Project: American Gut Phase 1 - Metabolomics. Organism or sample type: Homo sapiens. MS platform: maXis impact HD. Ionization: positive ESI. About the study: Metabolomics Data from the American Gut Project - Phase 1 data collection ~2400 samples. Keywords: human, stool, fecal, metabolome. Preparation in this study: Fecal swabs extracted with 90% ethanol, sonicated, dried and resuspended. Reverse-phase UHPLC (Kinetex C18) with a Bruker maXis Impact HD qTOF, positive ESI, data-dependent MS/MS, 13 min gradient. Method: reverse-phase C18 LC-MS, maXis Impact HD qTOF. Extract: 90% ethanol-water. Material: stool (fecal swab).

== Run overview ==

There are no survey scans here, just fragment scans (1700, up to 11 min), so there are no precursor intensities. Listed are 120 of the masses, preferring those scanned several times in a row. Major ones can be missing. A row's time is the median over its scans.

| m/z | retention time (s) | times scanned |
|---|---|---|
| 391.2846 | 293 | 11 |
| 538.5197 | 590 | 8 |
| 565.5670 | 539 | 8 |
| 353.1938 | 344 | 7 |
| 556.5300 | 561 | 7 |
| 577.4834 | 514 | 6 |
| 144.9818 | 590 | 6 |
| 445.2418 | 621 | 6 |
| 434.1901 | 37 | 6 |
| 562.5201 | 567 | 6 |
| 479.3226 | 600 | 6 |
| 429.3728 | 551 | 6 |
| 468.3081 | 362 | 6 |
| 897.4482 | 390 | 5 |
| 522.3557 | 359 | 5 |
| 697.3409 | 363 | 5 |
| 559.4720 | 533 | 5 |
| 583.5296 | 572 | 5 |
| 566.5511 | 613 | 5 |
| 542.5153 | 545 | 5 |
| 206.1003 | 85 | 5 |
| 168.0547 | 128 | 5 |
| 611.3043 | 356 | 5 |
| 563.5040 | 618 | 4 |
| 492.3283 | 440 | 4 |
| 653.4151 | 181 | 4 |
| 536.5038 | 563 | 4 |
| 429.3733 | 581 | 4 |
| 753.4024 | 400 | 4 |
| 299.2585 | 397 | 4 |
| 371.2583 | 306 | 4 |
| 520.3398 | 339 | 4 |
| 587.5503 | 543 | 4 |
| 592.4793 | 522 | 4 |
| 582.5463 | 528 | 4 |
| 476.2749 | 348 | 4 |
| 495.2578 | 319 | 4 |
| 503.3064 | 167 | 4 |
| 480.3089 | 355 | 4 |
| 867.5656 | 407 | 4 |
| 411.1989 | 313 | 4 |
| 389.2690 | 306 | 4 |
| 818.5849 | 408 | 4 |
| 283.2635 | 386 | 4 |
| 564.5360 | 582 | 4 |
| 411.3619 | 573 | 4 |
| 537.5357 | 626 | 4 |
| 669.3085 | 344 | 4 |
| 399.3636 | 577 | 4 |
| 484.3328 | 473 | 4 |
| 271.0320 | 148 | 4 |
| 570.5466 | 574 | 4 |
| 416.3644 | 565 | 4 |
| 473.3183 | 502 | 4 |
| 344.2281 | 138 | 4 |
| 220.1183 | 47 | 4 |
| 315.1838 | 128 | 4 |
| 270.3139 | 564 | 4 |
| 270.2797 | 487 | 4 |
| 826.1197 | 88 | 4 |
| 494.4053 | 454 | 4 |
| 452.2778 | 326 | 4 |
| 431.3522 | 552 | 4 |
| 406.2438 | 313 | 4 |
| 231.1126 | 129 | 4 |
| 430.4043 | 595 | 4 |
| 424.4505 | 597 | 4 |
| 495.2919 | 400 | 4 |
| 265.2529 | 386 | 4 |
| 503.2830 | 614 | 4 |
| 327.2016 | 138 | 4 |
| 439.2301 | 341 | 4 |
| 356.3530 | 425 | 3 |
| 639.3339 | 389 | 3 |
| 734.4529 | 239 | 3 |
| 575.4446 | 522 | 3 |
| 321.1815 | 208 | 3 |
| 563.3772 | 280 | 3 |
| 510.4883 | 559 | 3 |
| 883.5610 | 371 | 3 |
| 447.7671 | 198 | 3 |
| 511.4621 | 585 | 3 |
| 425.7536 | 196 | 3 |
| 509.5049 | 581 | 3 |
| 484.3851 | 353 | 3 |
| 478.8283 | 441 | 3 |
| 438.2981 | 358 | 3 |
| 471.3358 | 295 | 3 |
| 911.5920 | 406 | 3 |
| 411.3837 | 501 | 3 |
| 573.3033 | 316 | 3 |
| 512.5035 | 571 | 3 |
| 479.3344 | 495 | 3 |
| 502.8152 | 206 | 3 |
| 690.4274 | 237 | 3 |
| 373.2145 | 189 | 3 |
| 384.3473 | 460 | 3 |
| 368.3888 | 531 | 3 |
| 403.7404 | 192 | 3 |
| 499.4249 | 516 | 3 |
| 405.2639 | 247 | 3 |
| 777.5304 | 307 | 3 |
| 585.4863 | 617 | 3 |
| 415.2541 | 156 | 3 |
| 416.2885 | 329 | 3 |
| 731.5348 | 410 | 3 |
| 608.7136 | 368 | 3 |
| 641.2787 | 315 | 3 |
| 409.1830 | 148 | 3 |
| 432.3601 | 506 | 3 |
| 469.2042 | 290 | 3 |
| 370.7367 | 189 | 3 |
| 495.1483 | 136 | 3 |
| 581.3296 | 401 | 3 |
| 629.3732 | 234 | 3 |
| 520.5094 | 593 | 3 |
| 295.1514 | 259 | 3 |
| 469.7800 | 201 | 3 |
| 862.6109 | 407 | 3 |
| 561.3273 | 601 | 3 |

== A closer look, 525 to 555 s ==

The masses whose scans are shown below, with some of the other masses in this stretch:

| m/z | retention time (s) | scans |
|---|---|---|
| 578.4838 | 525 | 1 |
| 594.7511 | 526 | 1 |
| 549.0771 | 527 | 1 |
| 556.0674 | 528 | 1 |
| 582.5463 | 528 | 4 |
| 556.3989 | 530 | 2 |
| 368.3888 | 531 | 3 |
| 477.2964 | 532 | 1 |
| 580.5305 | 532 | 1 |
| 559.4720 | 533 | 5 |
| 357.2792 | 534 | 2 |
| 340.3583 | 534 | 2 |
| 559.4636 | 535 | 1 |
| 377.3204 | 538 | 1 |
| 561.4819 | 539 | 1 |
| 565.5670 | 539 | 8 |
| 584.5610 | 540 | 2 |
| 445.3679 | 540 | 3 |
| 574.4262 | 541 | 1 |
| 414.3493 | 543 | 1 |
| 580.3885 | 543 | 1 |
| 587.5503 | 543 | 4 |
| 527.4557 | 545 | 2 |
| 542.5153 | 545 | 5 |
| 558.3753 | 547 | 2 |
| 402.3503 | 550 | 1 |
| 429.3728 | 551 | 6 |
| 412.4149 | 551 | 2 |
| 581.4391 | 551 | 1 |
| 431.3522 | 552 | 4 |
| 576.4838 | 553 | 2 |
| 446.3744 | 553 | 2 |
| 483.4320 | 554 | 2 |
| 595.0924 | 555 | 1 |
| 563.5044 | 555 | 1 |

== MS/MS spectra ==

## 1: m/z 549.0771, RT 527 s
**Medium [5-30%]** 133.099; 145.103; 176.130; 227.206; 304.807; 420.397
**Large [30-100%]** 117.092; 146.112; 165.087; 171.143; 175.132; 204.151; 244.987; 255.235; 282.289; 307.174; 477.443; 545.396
Unknown.

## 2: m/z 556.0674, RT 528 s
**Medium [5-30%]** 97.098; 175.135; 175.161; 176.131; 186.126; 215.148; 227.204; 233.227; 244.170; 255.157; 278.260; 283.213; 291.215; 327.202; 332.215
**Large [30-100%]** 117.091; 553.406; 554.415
Low-mass fragments fit 117.091 C6H13O2+.

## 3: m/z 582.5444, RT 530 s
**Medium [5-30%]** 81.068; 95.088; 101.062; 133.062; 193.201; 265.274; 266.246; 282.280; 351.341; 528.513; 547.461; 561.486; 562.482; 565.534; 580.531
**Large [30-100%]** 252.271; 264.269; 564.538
Tentatively the lipid Cer 36:1;O3 (C36H71NO4, [M+H]+).

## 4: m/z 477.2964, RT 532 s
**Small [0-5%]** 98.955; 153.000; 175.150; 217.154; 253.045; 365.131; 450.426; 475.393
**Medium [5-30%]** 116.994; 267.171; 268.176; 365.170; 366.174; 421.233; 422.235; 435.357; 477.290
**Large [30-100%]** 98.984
Tentative formulas, best first: C22H47NaO7P+ 0.38.

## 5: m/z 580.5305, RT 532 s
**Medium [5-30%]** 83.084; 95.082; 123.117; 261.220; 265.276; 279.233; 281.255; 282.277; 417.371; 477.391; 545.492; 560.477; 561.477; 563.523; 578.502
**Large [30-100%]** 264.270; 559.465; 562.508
Ion formula C36H70NO4+; adduct and structure open. This scan alone may not settle the call.

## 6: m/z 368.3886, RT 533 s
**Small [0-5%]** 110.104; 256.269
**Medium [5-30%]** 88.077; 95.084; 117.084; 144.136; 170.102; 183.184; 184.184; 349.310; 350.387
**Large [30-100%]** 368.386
Ion formula probably C24H50NO+. This scan alone may not settle the call.

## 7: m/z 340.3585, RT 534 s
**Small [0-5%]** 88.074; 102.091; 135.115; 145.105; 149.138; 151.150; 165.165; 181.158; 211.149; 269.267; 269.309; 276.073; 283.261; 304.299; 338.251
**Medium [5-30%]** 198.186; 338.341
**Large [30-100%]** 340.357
Ion formula C22H46NO+; adduct and structure open. This scan alone may not settle the call.

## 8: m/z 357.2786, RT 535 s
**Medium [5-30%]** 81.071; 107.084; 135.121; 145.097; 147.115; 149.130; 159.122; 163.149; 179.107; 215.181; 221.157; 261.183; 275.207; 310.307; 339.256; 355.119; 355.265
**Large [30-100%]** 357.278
Ion formula C24H37O2+; adduct and structure open. This scan alone may not settle the call.

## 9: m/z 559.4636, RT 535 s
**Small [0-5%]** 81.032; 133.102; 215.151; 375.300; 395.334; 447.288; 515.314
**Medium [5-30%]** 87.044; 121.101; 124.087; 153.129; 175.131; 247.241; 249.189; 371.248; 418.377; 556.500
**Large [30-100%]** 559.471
Low-mass fragments fit 124.087 C6H10N3+, 121.101 C9H13+, 87.044 C4H7O2+.

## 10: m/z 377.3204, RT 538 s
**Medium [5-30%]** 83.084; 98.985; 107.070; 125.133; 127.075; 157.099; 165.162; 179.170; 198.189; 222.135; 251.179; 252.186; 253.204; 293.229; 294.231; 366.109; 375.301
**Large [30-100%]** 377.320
Ion formula probably C28H41+.

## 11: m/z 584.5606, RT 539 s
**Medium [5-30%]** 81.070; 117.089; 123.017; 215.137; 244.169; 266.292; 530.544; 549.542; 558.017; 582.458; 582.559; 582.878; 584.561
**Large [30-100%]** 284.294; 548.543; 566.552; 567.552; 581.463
Ion C36H74NO4+, likely [M+H]+ of C36H73NO4; structure open.

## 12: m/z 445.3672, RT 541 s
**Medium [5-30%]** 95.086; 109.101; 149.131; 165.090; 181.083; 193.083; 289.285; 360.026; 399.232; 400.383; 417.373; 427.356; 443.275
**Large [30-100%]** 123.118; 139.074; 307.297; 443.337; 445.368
Ion formula probably C29H49O3+. This scan alone may not settle the call.

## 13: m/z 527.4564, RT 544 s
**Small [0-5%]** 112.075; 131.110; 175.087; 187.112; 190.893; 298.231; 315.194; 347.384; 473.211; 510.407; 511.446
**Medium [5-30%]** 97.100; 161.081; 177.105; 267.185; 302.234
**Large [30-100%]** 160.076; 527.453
Tentatively N-lignoceroyl-5-hydroxytryptamide, CCCCCCCCCCCCCCCCCCCCCCCC(=O)NCCc1c[nH]c2ccc(O)cc12 or a related isomer (C34H58N2O2, [M+H]+). Likely class: Indoles and derivatives.
Candidates for C34H58N2O2 [M+H]+, with the chance of each: N-lignoceroyl-5-hydroxytryptamide, CCCCCCCCCCCCCCCCCCCCCCCC(=O)NCCc1c[nH]c2ccc(O)cc12 (46%) | something else (54%)
Assigned peaks: 112.075 C6H10NO+ | 160.076 C10H10NO+ | 175.087 C10H11N2O+ | 267.185 C18H23N2+ | 527.453 C34H59N2O2+ (precursor)

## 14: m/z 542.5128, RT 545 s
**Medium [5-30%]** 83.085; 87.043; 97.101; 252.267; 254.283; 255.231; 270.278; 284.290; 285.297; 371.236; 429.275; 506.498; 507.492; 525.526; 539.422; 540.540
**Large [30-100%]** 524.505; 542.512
Ion formula C33H68NO4+; adduct and structure open. This scan alone may not settle the call.

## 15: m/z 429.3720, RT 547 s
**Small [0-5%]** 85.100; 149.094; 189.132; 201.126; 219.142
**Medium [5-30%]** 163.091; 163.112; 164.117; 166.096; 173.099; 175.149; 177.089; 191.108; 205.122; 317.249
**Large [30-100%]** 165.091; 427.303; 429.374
Ion formula probably C29H49O2+.
Assigned peaks: 163.112 C11H15O+ | 165.091 C10H13O2+ | 201.126 C14H17O+ | 205.122 C13H17O2+ | 429.374 C29H49O2+ (precursor)

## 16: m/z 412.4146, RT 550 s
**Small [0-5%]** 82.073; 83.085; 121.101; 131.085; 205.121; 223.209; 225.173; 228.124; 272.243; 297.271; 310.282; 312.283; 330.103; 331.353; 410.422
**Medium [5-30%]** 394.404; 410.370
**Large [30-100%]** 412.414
Ion formula probably C26H54NO2+.

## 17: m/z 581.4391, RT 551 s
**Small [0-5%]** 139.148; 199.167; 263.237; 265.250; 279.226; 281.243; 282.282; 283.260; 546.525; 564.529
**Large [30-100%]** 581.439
Ion formula probably C32H62NaO7+. Another ion of the same compound would help confirm this.

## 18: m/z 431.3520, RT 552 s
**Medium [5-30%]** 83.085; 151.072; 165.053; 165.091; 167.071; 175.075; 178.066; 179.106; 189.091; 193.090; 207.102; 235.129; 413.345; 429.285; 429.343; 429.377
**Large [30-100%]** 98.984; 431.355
Low-mass fragments fit 83.085 C6H11+.

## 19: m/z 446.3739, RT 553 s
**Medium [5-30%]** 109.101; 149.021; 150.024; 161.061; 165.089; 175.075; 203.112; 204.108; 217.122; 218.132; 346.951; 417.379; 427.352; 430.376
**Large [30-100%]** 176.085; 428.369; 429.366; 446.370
Low-mass fragments fit 109.101 C8H13+.

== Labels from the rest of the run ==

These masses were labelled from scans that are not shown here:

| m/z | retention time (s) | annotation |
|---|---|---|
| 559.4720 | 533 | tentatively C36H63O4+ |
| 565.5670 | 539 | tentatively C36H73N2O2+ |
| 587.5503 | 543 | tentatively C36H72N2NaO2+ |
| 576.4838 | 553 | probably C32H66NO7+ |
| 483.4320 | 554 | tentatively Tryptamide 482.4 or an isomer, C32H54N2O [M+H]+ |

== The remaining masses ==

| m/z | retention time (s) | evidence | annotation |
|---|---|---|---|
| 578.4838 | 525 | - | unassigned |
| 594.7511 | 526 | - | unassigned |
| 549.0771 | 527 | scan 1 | unassigned |
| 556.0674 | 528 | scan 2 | unassigned |
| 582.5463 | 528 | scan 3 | tentatively Cer 36:1;O3, C36H71NO4 [M+H]+ |
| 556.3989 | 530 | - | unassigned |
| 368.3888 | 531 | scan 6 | tentatively C24H50NO+ |
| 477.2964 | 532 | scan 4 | unassigned |
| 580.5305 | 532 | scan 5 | probably C36H70NO4+ |
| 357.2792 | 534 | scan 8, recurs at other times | probably C24H37O2+ (perhaps background, or a peak's tail) |
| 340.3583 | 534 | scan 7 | probably C22H46NO+ |
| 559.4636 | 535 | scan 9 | unassigned |
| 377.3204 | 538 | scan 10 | tentatively C28H41+ |
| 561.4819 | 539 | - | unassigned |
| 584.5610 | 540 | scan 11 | probably C36H73NO4 [M+H]+ |
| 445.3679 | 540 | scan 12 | tentatively C29H49O3+ |
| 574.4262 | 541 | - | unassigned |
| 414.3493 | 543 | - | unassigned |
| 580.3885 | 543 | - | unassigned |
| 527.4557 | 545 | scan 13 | tentatively N-lignoceroyl-5-hydroxytryptamide or an isomer, C34H58N2O2 [M+H]+ |
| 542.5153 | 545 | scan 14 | probably C33H68NO4+ |
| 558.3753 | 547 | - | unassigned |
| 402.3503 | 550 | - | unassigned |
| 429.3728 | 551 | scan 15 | tentatively C29H49O2+ |
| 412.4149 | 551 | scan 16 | tentatively C26H54NO2+ |
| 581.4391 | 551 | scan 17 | tentatively C32H62NaO7+ |
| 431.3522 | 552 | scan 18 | unassigned |
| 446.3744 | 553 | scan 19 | unassigned |
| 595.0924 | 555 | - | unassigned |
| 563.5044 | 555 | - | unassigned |